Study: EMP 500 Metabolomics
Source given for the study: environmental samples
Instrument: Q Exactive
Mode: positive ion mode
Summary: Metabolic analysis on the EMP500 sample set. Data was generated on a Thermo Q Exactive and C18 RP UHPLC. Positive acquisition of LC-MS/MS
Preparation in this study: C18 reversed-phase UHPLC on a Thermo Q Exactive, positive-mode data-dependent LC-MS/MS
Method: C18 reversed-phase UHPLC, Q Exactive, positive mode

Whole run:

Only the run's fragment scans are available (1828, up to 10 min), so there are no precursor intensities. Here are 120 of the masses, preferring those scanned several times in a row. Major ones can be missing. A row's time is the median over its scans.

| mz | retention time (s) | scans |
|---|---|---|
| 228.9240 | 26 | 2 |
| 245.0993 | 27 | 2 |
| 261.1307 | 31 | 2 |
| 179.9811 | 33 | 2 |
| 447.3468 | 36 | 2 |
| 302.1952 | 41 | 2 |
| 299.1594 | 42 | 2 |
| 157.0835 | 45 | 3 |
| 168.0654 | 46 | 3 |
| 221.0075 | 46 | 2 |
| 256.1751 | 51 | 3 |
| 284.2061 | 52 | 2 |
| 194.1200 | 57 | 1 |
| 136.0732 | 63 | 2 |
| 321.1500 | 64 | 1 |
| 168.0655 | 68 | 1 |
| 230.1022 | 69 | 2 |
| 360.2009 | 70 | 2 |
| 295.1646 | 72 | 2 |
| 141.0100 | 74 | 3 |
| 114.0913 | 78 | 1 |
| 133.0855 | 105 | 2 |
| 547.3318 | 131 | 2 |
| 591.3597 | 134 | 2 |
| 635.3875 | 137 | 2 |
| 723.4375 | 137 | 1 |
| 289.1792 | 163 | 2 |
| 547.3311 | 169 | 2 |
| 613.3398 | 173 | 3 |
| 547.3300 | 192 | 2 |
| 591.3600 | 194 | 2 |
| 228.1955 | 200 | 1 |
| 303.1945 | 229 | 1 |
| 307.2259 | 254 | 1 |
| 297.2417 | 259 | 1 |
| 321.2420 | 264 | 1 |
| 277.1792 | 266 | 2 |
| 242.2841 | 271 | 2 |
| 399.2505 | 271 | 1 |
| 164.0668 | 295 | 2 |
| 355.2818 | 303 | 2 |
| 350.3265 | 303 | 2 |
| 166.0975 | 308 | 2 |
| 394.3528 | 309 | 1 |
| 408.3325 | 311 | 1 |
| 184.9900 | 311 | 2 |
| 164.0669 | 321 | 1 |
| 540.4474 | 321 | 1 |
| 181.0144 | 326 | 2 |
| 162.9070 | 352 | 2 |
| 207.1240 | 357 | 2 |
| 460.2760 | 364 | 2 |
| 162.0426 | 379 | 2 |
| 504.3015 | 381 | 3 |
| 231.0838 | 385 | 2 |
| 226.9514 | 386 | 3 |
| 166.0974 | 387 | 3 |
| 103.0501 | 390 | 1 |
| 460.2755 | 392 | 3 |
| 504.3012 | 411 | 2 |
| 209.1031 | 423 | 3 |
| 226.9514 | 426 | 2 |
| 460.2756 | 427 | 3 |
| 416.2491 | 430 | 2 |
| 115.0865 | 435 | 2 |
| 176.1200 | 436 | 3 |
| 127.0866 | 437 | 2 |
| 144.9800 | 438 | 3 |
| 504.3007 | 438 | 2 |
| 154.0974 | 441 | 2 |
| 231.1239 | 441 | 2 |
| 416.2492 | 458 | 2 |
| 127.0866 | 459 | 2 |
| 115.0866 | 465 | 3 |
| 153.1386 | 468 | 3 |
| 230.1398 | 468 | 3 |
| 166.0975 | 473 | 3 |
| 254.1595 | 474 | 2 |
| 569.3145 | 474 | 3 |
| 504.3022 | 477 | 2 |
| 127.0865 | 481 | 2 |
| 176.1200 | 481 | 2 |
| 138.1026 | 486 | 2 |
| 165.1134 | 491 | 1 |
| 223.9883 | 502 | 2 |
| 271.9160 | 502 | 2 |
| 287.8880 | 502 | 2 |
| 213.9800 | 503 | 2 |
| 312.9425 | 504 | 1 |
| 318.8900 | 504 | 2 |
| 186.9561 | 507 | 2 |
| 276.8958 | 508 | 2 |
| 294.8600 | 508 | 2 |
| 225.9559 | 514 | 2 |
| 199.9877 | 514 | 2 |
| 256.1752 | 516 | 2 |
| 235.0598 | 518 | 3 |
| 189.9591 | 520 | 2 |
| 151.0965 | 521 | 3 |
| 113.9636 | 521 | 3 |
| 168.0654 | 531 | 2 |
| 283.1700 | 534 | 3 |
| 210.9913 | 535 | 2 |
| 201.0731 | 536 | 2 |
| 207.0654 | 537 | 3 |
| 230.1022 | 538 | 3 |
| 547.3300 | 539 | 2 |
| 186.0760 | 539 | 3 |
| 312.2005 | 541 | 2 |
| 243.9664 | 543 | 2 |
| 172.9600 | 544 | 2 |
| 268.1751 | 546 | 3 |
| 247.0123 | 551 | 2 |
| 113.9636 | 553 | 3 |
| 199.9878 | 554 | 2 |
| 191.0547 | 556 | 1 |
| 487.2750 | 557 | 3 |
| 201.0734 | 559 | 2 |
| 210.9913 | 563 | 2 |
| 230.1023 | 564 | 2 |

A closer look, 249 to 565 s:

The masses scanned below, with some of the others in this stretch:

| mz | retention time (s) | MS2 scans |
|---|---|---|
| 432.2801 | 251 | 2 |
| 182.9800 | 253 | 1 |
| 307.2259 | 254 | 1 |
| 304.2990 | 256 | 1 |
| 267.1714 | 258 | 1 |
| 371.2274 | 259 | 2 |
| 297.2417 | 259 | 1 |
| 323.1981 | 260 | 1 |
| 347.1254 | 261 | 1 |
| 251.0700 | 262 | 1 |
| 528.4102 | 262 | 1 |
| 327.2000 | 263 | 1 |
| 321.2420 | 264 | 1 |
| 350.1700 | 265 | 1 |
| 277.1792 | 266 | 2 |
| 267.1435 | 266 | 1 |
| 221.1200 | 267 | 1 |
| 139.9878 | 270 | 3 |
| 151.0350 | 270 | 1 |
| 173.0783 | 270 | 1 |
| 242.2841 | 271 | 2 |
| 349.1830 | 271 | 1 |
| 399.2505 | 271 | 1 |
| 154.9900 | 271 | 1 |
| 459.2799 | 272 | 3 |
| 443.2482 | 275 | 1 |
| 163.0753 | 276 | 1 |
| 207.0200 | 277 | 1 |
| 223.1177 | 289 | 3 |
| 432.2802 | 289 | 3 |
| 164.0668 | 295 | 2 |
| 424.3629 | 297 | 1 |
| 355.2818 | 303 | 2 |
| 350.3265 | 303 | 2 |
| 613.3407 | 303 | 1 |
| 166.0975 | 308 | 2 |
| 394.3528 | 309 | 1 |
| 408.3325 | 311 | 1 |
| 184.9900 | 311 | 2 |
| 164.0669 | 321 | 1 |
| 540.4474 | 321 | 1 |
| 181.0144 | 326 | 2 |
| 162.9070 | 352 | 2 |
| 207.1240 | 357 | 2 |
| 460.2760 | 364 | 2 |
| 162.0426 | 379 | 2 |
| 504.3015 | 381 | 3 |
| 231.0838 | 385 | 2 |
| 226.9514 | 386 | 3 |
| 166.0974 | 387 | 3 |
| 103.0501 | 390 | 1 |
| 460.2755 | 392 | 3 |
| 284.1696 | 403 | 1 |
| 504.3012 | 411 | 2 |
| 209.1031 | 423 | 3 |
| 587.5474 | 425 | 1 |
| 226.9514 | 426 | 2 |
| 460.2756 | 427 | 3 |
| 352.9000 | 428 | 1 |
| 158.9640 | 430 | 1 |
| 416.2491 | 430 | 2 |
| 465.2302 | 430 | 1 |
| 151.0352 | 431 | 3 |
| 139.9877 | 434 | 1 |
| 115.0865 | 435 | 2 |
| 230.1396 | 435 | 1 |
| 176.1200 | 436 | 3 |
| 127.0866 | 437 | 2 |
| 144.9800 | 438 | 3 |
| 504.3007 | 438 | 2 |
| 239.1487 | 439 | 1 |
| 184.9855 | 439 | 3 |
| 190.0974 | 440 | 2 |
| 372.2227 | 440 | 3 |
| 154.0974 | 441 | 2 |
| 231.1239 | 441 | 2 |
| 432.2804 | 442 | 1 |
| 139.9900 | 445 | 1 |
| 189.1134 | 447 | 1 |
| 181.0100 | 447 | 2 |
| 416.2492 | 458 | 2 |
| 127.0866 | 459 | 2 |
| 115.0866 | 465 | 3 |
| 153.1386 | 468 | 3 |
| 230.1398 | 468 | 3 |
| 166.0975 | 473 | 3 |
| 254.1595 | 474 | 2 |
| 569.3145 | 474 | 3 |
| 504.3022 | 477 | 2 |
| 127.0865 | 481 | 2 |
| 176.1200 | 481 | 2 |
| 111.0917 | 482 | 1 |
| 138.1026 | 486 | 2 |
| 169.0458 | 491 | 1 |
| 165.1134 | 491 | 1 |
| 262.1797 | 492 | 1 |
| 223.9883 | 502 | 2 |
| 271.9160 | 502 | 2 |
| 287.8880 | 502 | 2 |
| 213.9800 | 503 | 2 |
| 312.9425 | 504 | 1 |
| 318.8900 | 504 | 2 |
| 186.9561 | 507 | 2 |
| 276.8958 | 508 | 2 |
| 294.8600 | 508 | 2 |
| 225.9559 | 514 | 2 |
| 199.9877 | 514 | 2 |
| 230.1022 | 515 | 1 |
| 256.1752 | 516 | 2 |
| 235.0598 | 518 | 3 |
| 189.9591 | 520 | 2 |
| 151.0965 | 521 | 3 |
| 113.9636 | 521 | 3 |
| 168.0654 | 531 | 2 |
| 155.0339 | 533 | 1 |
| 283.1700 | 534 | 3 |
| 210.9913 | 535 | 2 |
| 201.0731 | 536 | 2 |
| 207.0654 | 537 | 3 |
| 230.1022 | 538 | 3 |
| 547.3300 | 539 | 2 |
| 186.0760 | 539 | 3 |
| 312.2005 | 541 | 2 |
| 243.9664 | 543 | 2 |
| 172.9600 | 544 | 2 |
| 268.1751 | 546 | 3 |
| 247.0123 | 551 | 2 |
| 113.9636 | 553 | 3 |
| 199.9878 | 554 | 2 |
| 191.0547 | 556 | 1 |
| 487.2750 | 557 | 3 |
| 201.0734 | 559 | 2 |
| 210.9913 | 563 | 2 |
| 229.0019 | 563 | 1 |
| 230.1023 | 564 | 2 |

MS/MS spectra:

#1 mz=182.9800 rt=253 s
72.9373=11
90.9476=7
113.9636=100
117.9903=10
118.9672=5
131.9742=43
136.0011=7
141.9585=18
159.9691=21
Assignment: Reads as inorganic or metal-containing ion. Estimated probability 0.80.

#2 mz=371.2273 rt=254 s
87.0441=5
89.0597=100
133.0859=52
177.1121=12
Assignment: Likely Octaethylene glycol, OCCOCCOCCOCCOCCOCCOCCOCCO (C16H34O9, [M+H]+). Estimated probability 0.73. Class: Organooxygen compounds.
Possible structures for C16H34O9 [M+H]+ (probability): 0.73 Octaethylene glycol, OCCOCCOCCOCCOCCOCCOCCOCCO | 0.27 something else
Annotated peaks: 87.0441 C4H7O2+ | 89.0597 C4H9O2+ | 177.1121 C8H17O4+

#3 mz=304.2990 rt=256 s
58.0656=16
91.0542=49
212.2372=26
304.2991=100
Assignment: [M]+ of C21H38N; probably Benzododecinium, CCCCCCCCCCCC[N+](C)(C)Cc1ccccc1 or a near isomer. Estimated probability 0.70. Class: Benzene and substituted derivatives.
Annotated peaks: 58.0656 C3H8N+ | 91.0542 C7H7+ | 212.2372 C14H30N+ loss of C7H8 | 304.2991 C21H38N+ precursor

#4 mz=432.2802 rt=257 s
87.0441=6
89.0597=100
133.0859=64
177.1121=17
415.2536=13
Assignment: Likely Nonaethylene glycol, OCCOCCOCCOCCOCCOCCOCCOCCOCCO (C18H38O10, [M+NH4]+). Estimated probability 0.88. Class: Organooxygen compounds.
Possible structures for C18H38O10 [M+NH4]+ (probability): 0.88 Nonaethylene glycol, OCCOCCOCCOCCOCCOCCOCCOCCOCCO | 0.12 something else
Annotated peaks: 87.0441 C4H7O2+ | 89.0597 C4H9O2+ | 177.1121 C8H17O4+ | 415.2536 C18H39O10+ loss of NH3

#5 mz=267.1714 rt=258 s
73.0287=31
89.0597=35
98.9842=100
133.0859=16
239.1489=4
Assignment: Fragments with one fitting formula: 89.0597 C4H9O2+, 73.0287 C3H5O2+. Often a marker: 89.0597 (polyethylene glycol unit); isomers are possible. Formula candidates: C12H28O4P+ 0.64. If right, neutral C12H27O4P, [M+H]+.

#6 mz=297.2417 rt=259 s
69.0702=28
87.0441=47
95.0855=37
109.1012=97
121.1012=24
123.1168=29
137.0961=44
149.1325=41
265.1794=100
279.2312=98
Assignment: Composition C18H33O3+; not identified further. Estimated probability 1.00.
Annotated peaks: 69.0702 C5H9+ | 87.0441 C4H7O2+ | 95.0855 C7H11+ | 109.1012 C8H13+ | 121.1012 C9H13+ | 123.1168 C9H15+ | 137.0961 C9H13O+ | 149.1325 C11H17+ | 279.2312 C18H31O2+ loss of H2O

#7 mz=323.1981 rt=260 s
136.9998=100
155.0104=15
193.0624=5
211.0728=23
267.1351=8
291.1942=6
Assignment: Likely butyl 3-dibutoxyphosphorylpropanoate, CCCCOC(=O)CCP(=O)(OCCCC)OCCCC (C15H31O5P, [M+H]+). Estimated probability 0.72. Class: Organic phosphonic acids and derivatives.
Possible structures for C15H31O5P [M+H]+ (probability): 0.72 butyl 3-dibutoxyphosphorylpropanoate, CCCCOC(=O)CCP(=O)(OCCCC)OCCCC | 0.28 something else
Annotated peaks: 136.9998 C3H6O4P+ | 155.0104 C3H8O5P+ | 193.0624 C7H14O4P+ | 211.0728 C7H16O5P+ | 267.1351 C11H24O5P+ loss of C4H8

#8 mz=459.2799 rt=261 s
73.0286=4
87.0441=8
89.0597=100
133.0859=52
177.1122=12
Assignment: Tentatively decaethylene glycol, OCCOCCOCCOCCOCCOCCOCCOCCOCCOCCO (C20H42O11, [M+H]+). Estimated probability 0.67. Class: Organooxygen compounds.
Possible structures for C20H42O11 [M+H]+ (probability): 0.67 decaethylene glycol, OCCOCCOCCOCCOCCOCCOCCOCCOCCOCCO | 0.33 something else
Annotated peaks: 73.0286 C3H5O2+ | 87.0441 C4H7O2+ | 89.0597 C4H9O2+ | 177.1122 C8H17O4+

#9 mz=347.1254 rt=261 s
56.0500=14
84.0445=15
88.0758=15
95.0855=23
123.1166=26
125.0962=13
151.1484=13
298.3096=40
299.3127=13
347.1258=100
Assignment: Composition C20H20NaO4+; not identified further. Another ion of the same compound would help confirm this.

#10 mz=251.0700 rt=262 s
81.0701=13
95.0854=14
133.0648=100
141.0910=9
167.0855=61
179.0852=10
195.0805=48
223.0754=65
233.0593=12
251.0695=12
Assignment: Composition C16H11O3+; not identified further. Estimated probability 1.00.
Annotated peaks: 167.0855 C13H11+ loss of C3O3 | 179.0852 C14H11+ loss of C2O3 | 195.0805 C14H11O+ loss of C2O2 | 223.0754 C15H11O2+ loss of CO | 233.0593 C16H9O2+ loss of H2O | 251.0695 C16H11O3+ precursor

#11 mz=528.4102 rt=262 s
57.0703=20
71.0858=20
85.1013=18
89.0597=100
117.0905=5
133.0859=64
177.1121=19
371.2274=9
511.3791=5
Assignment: [M+NH4]+ of C26H54O9; probably CCCCCCCCCCOCCOCCOCCOCCOCCOCCOCCOCCO or a near isomer. Estimated probability 0.71. Class: Organooxygen compounds.
Annotated peaks: 57.0703 C4H9+ | 71.0858 C5H11+ | 85.1013 C6H13+ | 89.0597 C4H9O2+ | 117.0905 C6H13O2+ | 177.1121 C8H17O4+ | 371.2274 C16H35O9+

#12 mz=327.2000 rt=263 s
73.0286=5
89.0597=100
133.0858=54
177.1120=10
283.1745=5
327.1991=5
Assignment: Likely heptaethylene glycol, OCCOCCOCCOCCOCCOCCOCCO (C14H30O8, [M+H]+). Estimated probability 0.74. Class: Organooxygen compounds.
Possible structures for C14H30O8 [M+H]+ (probability): 0.74 heptaethylene glycol, OCCOCCOCCOCCOCCOCCOCCO | 0.26 something else
Annotated peaks: 73.0286 C3H5O2+ | 89.0597 C4H9O2+ | 177.1120 C8H17O4+ | 283.1745 C12H27O7+ loss of C2H4O | 327.1991 C14H31O8+ precursor

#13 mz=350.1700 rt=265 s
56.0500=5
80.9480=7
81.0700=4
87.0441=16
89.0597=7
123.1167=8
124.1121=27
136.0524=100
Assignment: Fragments with one fitting formula: 124.1121 C8H14N+, 123.1167 C9H15+, 89.0597 C4H9O2+, 87.0441 C4H7O2+, 56.0500 C3H6N+.

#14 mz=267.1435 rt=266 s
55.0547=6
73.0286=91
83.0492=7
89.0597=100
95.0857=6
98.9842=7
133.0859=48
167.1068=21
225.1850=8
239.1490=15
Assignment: Ion C11H23O7+, likely [M+H]+ of C11H22O7; structure open. Estimated probability 0.79.
Possible structures for C11H22O7 [M+H]+ (probability): 0.20 O=COCCOCCOCCOCCOCCO (in silico) | 0.80 something else
Annotated peaks: 55.0547 C4H7+ | 73.0286 C3H5O2+ | 83.0492 C5H7O+ | 89.0597 C4H9O2+ | 95.0857 C7H11+ | 167.1068 C10H15O2+ | 239.1490 C10H23O6+ loss of CO

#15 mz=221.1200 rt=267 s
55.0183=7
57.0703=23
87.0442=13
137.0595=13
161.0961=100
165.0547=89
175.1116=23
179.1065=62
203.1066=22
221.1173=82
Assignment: Ion C13H17O3+, likely [M+H]+ of C13H16O3; structure open. Estimated probability 0.84.
Annotated peaks: 55.0183 C3H3O+ | 57.0703 C4H9+ | 87.0442 C4H7O2+ | 137.0595 C8H9O2+ loss of C5H8O | 161.0961 C11H13O+ loss of C2H4O2 | 165.0547 C9H9O3+ loss of C4H8 | 175.1116 C12H15O+ loss of CH2O2 | 179.1065 C11H15O2+ loss of C2H2O | 203.1066 C13H15O2+ loss of H2O | 221.1173 C13H17O3+ precursor

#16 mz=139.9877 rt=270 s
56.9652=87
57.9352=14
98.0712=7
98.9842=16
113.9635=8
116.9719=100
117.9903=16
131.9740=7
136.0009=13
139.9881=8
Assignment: Reads as inorganic or metal-containing ion. Estimated probability 0.80.

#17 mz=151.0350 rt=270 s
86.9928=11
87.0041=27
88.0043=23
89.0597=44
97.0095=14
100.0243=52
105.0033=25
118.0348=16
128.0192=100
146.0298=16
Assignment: Reads as magnesium adduct ion (MgC5H7N2O2+). This scan alone may not settle the call. Estimated probability 0.80.

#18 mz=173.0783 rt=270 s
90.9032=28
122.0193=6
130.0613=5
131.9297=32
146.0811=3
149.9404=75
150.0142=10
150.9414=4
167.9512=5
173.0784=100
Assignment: Tentative composition C6H14NaO4+. Much of the strong signal is not assigned to this ion.

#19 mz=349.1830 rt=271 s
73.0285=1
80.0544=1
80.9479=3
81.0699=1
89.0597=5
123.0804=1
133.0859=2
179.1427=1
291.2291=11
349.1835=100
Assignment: Tentative composition C14H30NaO8+.

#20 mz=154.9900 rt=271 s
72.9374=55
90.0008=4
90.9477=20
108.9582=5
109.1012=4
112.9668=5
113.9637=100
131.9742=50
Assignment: Reads as inorganic or metal-containing ion. Estimated probability 0.80.

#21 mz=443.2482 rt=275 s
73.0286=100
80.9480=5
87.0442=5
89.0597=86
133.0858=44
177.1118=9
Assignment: Ion C19H39O11+, likely [M+H]+ of C19H38O11; structure open. Estimated probability 0.76.
Possible structures for C19H38O11 [M+H]+ (probability): 0.17 O=COCCOCCOCCOCCOCCOCCOCCOCCOCCO (in silico) | 0.05 O=C(O)CCOCCOCCOCCOCCOCCOCCOCCOCCO | 0.78 something else
Annotated peaks: 73.0286 C3H5O2+ | 87.0442 C4H7O2+ | 89.0597 C4H9O2+ | 177.1118 C8H17O4+

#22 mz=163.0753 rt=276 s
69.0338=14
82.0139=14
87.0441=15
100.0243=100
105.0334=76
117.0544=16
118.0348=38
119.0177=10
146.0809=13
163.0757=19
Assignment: Tentative composition C10H11O2+. May be an in-source fragment. Much of the strong signal is not assigned to this ion.

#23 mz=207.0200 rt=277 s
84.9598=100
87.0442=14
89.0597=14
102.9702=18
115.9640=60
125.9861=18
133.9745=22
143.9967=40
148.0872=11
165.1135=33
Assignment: Reads as inorganic or metal-containing ion. This scan alone may not settle the call. Estimated probability 0.78.

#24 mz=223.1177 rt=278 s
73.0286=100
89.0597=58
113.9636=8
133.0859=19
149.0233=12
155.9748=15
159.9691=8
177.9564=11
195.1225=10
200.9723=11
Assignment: Tentatively 2-[2-[2-(2-hydroxyethoxy)ethoxy]ethoxy]ethyl formate, O=COCCOCCOCCOCCO (C9H18O6, [M+H]+). Estimated probability 0.51. Class: Carboxylic acids and derivatives.
Possible structures for C9H18O6 [M+H]+ (probability): 0.51 2-[2-[2-(2-hydroxyethoxy)ethoxy]ethoxy]ethyl formate, O=COCCOCCOCCOCCO | 0.49 something else
Annotated peaks: 73.0286 C3H5O2+ | 89.0597 C4H9O2+ | 195.1225 C8H19O5+ loss of CO

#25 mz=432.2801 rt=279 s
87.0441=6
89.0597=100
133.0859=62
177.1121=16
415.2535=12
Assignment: Likely Nonaethylene glycol, OCCOCCOCCOCCOCCOCCOCCOCCOCCO (C18H38O10, [M+NH4]+). Estimated probability 0.88. Class: Organooxygen compounds.
Possible structures for C18H38O10 [M+NH4]+ (probability): 0.88 Nonaethylene glycol, OCCOCCOCCOCCOCCOCCOCCOCCOCCO | 0.12 something else
Annotated peaks: 87.0441 C4H7O2+ | 89.0597 C4H9O2+ | 177.1121 C8H17O4+ | 415.2535 C18H39O10+ loss of NH3

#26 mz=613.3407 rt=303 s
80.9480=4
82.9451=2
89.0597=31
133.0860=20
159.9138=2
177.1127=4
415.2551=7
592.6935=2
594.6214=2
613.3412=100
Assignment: [M+Na]+ of C26H54O14; a weak lead is HO-PEG13-OH, OCCOCCOCCOCCOCCOCCOCCOCCOCCOCCOCCOCCOCCO or something close to it. Estimated probability 0.63. Class: Organooxygen compounds.
Possible structures for C26H54O14 [M+Na]+ (probability): 0.49 HO-PEG13-OH, OCCOCCOCCOCCOCCOCCOCCOCCOCCOCCOCCOCCOCCO | 0.51 something else
Annotated peaks: 89.0597 C4H9O2+ | 177.1127 C8H17O4+ | 415.2551 C18H39O10+ | 613.3412 C26H54NaO14+ precursor

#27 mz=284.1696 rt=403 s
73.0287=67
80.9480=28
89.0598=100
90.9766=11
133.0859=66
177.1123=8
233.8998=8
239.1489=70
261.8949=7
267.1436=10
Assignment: Ion C11H26NO7+, likely [M+NH4]+ of C11H22O7; structure open. Estimated probability 0.90. Class: Carboxylic acids and derivatives.
Possible structures for C11H22O7 [M+NH4]+ (probability): 0.18 O=COCCOCCOCCOCCOCCO (in silico) | 0.82 something else
Annotated peaks: 73.0287 C3H5O2+ | 89.0598 C4H9O2+ | 177.1123 C8H17O4+ | 239.1489 C10H23O6+ loss of CH3NO | 267.1436 C11H23O7+ loss of NH3

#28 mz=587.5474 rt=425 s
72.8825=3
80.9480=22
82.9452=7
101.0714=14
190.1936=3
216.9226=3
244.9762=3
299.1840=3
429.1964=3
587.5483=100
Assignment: Tentative composition C36H72N2NaO2+. Another ion of the same compound would help confirm this.

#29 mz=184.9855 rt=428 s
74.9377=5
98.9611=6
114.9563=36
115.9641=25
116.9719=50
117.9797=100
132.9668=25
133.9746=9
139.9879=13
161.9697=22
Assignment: Reads as inorganic or metal-containing ion. Estimated probability 0.80.

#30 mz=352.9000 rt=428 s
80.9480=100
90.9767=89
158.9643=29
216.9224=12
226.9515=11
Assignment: Reads as inorganic or metal-containing ion. Estimated probability 0.80.

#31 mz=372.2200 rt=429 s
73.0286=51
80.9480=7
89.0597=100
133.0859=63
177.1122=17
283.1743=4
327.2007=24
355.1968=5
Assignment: Fragments with one fitting formula: 89.0597 C4H9O2+, 73.0286 C3H5O2+. Often a marker: 89.0597 (polyethylene glycol unit); isomers are possible. Formula candidates: C19H34NO4S+ 0.66.

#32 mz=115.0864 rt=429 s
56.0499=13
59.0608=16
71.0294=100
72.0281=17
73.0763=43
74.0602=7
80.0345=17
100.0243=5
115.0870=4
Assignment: Ion C5H11N2O+, likely [M+H]+ of C5H10N2O; structure open. Much of the strong signal is not assigned to this ion.

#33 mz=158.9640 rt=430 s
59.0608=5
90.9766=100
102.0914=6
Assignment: Reads as salt cluster ion. Estimated probability 0.80.

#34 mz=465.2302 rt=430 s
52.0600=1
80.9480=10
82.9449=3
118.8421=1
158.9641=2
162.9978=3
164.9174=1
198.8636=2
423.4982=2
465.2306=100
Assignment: Composition C19H38NaO11+; not identified further. Another ion of the same compound would help confirm this.

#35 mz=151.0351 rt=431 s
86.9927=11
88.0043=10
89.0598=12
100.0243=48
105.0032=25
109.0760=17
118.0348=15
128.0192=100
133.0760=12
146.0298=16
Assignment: Reads as magnesium adduct ion (MgC5H7N2O2+). Estimated probability 0.81.

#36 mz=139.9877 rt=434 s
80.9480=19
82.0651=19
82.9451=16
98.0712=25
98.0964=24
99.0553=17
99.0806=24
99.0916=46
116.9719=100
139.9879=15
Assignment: No confident match or formula.

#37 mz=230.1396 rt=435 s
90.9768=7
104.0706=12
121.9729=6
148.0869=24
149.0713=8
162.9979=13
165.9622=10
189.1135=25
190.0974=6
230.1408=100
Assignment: Tentative composition C12H16N5+. This scan alone may not settle the call.

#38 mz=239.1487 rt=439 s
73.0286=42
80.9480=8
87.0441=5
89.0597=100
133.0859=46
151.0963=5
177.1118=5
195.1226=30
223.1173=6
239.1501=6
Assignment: Likely pentaethylene glycol, OCCOCCOCCOCCOCCO (C10H22O6, [M+H]+). Estimated probability 0.88. Class: Organooxygen compounds.
Possible structures for C10H22O6 [M+H]+ (probability): 0.88 pentaethylene glycol, OCCOCCOCCOCCOCCO | 0.12 something else
Annotated peaks: 73.0286 C3H5O2+ | 87.0441 C4H7O2+ | 89.0597 C4H9O2+ | 151.0963 C6H15O4+ loss of C4H8O2 | 177.1118 C8H17O4+ loss of C2H6O2 | 195.1226 C8H19O5+ loss of C2H4O | 223.1173 C9H19O6+ loss of CH4 | 239.1501 C10H23O6+ precursor

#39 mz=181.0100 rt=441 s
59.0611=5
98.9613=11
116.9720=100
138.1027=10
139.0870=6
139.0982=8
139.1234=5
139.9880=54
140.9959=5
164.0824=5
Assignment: Not annotated.

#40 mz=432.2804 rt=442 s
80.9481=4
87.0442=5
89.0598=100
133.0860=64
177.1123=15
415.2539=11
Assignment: Likely Nonaethylene glycol, OCCOCCOCCOCCOCCOCCOCCOCCOCCO (C18H38O10, [M+NH4]+). Estimated probability 0.88. Class: Organooxygen compounds.
Possible structures for C18H38O10 [M+NH4]+ (probability): 0.88 Nonaethylene glycol, OCCOCCOCCOCCOCCOCCOCCOCCOCCO | 0.12 something else
Annotated peaks: 87.0442 C4H7O2+ | 89.0598 C4H9O2+ | 177.1123 C8H17O4+ | 415.2539 C18H39O10+ loss of NH3

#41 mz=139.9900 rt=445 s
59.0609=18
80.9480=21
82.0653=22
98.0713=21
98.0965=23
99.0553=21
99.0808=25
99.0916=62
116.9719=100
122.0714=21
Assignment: Reads as nickel adduct ion (NiC4H6N2+). Estimated probability 0.60.

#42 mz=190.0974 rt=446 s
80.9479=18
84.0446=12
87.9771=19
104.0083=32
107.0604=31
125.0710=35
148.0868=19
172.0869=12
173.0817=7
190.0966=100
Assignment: Tentative composition C10H12N3O+. Estimated probability 0.66.
Possible structures for C10H11N3O [M+H]+ (probability): 0.11 Cc1cc(C)n2c(=O)cc(C)nc2n1 (in silico) | 0.89 something else
Annotated peaks: 84.0446 C4H6NO+ | 107.0604 C6H7N2+ loss of C4H5NO | 125.0710 C6H9N2O+ loss of C4H3N | 148.0868 C8H10N3+ loss of C2H2O | 172.0869 C10H10N3+ loss of H2O | 190.0966 C10H12N3O+ precursor

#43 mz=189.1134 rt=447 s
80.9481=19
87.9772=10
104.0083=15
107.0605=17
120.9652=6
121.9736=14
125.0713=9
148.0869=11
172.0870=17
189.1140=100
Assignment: Tentative composition C10H13N4+.

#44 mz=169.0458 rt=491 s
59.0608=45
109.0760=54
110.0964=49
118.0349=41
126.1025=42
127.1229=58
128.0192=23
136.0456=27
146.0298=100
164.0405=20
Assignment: No confident match or formula.

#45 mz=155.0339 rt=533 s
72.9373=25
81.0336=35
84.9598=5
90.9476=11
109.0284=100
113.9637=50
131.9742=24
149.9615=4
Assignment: Ion C7H7O4+, likely [M+H]+ of C7H6O4; structure open. Estimated probability 0.80.
Annotated peaks: 81.0336 C5H5O+ loss of C2H2O3 | 109.0284 C6H5O2+ loss of CH2O2

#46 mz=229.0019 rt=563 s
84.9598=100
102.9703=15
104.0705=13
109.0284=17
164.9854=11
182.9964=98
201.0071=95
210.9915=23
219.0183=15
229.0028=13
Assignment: Reads as calcium adduct ion (CaC7H9O6+). Estimated probability 0.66.

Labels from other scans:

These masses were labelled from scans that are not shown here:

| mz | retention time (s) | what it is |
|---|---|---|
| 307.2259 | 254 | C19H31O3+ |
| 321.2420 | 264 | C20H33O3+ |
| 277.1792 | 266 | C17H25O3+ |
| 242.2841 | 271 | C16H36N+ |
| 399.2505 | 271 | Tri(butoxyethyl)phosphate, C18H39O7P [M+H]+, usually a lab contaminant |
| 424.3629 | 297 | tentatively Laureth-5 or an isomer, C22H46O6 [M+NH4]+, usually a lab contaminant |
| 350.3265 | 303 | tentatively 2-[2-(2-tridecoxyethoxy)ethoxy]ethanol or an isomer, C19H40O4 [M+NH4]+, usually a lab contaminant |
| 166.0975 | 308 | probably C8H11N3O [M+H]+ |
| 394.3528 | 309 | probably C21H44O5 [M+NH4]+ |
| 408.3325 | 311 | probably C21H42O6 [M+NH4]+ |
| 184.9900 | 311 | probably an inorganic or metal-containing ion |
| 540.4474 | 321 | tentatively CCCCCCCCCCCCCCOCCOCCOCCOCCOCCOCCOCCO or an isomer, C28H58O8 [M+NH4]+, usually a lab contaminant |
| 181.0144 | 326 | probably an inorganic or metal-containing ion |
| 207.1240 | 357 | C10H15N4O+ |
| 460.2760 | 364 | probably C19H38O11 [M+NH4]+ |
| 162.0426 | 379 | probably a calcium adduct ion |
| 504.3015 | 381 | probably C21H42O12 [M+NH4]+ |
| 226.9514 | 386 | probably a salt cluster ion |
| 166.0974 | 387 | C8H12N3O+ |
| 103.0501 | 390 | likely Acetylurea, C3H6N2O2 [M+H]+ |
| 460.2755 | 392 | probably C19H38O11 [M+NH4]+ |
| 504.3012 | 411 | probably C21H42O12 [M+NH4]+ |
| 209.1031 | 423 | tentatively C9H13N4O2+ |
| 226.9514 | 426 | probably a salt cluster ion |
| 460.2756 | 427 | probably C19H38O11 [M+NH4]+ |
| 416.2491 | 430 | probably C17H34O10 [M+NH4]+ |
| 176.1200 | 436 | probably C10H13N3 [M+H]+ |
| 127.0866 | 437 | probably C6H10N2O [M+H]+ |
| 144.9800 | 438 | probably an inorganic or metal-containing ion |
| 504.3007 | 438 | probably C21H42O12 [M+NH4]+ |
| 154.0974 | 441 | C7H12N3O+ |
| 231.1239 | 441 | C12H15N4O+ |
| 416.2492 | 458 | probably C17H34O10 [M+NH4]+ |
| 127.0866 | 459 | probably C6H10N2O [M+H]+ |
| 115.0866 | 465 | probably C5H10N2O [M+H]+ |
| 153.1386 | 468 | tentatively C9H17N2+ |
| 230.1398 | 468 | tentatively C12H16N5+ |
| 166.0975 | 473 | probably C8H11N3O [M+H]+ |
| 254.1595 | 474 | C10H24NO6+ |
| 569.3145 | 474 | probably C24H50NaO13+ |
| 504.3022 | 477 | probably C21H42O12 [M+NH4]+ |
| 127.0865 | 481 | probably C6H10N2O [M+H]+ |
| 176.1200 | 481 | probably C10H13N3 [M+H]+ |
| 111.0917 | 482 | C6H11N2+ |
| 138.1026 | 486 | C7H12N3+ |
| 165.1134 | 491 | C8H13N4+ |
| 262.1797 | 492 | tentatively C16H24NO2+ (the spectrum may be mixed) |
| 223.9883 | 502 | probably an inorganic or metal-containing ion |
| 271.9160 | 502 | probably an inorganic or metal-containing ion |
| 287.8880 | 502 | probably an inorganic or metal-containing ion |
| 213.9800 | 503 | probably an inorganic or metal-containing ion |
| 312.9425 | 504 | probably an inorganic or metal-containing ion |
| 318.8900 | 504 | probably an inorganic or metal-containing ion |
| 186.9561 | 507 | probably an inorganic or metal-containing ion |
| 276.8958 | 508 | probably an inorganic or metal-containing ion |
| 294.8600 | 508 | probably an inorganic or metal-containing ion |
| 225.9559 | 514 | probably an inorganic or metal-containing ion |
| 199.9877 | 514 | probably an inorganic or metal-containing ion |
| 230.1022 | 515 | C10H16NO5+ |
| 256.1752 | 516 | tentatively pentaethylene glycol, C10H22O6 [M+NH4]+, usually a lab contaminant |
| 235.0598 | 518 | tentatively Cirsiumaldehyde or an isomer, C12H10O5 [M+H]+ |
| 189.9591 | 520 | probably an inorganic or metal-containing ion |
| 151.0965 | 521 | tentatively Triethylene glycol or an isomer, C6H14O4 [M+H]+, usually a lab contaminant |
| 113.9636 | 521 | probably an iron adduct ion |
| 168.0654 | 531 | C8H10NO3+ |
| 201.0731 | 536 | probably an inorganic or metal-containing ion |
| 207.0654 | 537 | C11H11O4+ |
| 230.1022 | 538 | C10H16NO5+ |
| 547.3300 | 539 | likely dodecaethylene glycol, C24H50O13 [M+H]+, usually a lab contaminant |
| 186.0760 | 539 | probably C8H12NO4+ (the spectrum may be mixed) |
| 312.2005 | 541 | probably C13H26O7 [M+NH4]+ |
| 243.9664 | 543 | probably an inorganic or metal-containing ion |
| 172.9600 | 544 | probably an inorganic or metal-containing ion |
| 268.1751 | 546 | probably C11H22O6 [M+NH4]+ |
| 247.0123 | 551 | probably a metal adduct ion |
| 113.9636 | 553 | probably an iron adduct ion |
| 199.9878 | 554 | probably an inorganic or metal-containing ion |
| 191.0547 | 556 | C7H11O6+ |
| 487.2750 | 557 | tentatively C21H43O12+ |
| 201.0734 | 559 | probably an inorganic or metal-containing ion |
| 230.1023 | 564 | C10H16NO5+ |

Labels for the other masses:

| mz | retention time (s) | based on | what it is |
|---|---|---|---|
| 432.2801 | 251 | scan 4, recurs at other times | likely Nonaethylene glycol, C18H38O10 [M+NH4]+, usually a lab contaminant (perhaps background, or a peak's tail) |
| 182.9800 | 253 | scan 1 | probably an inorganic or metal-containing ion |
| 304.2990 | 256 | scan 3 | likely Benzododecinium or an isomer, C21H38N [M]+, usually a lab contaminant |
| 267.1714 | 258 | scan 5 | no label |
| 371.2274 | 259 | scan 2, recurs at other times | likely Octaethylene glycol, C16H34O9 [M+H]+, usually a lab contaminant (perhaps background, or a peak's tail) |
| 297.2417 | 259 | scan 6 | C18H33O3+ |
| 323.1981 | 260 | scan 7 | likely butyl 3-dibutoxyphosphorylpropanoate, C15H31O5P [M+H]+, usually a lab contaminant |
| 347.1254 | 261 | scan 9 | probably C20H20NaO4+ |
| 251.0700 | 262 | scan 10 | C16H11O3+ |
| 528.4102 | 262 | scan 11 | likely CCCCCCCCCCOCCOCCOCCOCCOCCOCCOCCOCCO or an isomer, C26H54O9 [M+NH4]+, usually a lab contaminant |
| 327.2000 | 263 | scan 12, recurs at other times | likely heptaethylene glycol, C14H30O8 [M+H]+, usually a lab contaminant (perhaps background, or a peak's tail) |
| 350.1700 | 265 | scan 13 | no label |
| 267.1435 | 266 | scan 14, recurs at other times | probably C11H22O7 [M+H]+ (perhaps background, or a peak's tail) |
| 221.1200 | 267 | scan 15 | probably C13H16O3 [M+H]+ |
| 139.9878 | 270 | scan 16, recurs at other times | probably an inorganic or metal-containing ion (perhaps background, or a peak's tail) |
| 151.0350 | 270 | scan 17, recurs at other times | probably a magnesium adduct ion (perhaps background, or a peak's tail) |
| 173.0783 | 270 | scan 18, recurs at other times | tentatively C6H14NaO4+ (the spectrum may be mixed) (perhaps background, or a peak's tail) |
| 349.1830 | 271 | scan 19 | tentatively C14H30NaO8+ |
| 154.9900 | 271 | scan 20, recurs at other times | probably an inorganic or metal-containing ion (perhaps background, or a peak's tail) |
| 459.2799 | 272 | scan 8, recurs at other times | tentatively decaethylene glycol, C20H42O11 [M+H]+, usually a lab contaminant (perhaps background, or a peak's tail) |
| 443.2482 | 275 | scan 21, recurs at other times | probably C19H38O11 [M+H]+ (perhaps background, or a peak's tail) |
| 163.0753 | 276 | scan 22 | tentatively C10H11O2+ (the spectrum may be mixed) |
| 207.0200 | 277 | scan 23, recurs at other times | probably an inorganic or metal-containing ion (perhaps background, or a peak's tail) |
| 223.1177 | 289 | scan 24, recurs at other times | tentatively 2-[2-[2-(2-hydroxyethoxy)ethoxy]ethoxy]ethyl formate, C9H18O6 [M+H]+, usually a lab contaminant (perhaps background, or a peak's tail) |
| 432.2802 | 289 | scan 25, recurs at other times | likely Nonaethylene glycol, C18H38O10 [M+NH4]+, usually a lab contaminant (perhaps background, or a peak's tail) |
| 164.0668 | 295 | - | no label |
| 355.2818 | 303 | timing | probably [M+Na]+ of the molecule that gives 350.3265 (tentatively 2-[2-(2-tridecoxyethoxy)ethoxy]ethanol or an isomer), usually a lab contaminant |
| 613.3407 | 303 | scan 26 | tentatively HO-PEG13-OH or an isomer, C26H54O14 [M+Na]+, usually a lab contaminant |
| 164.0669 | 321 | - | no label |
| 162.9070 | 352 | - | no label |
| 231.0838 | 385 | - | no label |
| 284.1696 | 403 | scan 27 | probably C11H22O7 [M+NH4]+ |
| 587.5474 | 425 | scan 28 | tentatively C36H72N2NaO2+ |
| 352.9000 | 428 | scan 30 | probably an inorganic or metal-containing ion |
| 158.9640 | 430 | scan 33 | probably a salt cluster ion |
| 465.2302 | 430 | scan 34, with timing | probably [M+Na]+ of the molecule that gives 460.2756 (C19H38O11) |
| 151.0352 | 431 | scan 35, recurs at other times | probably a magnesium adduct ion (perhaps background, or a peak's tail) |
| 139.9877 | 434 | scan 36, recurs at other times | no label (perhaps background, or a peak's tail) |
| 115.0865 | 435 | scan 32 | probably C5H10N2O [M+H]+ (the spectrum may be mixed) |
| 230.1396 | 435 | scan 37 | tentatively C12H16N5+ |
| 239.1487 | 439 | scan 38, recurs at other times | likely pentaethylene glycol, C10H22O6 [M+H]+, usually a lab contaminant (perhaps background, or a peak's tail) |
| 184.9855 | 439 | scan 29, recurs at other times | probably an inorganic or metal-containing ion (perhaps background, or a peak's tail) |
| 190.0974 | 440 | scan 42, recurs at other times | tentatively C10H12N3O+ (perhaps background, or a peak's tail) |
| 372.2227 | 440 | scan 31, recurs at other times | no label (perhaps background, or a peak's tail) |
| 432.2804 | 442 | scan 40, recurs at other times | likely Nonaethylene glycol, C18H38O10 [M+NH4]+, usually a lab contaminant (perhaps background, or a peak's tail) |
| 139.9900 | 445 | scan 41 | probably a nickel adduct ion |
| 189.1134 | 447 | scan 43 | tentatively C10H13N4+ |
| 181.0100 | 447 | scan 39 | no label |
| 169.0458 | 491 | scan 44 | no label |
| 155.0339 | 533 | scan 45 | probably C7H6O4 [M+H]+ |
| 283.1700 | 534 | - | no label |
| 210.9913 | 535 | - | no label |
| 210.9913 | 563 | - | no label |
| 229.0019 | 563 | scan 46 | probably a calcium adduct ion |

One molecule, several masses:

- At 303 s, 2 masses probably come from one molecule, tentatively 2-[2-(2-tridecoxyethoxy)ethoxy]ethanol or an isomer (C19H40O4), usually a lab contaminant: 350.3265 [M+NH4]+ and 355.2818 [M+Na]+.
- At 427 s, 2 masses probably come from one molecule, C19H38O11: 460.2756 [M+NH4]+ and 465.2302 [M+Na]+.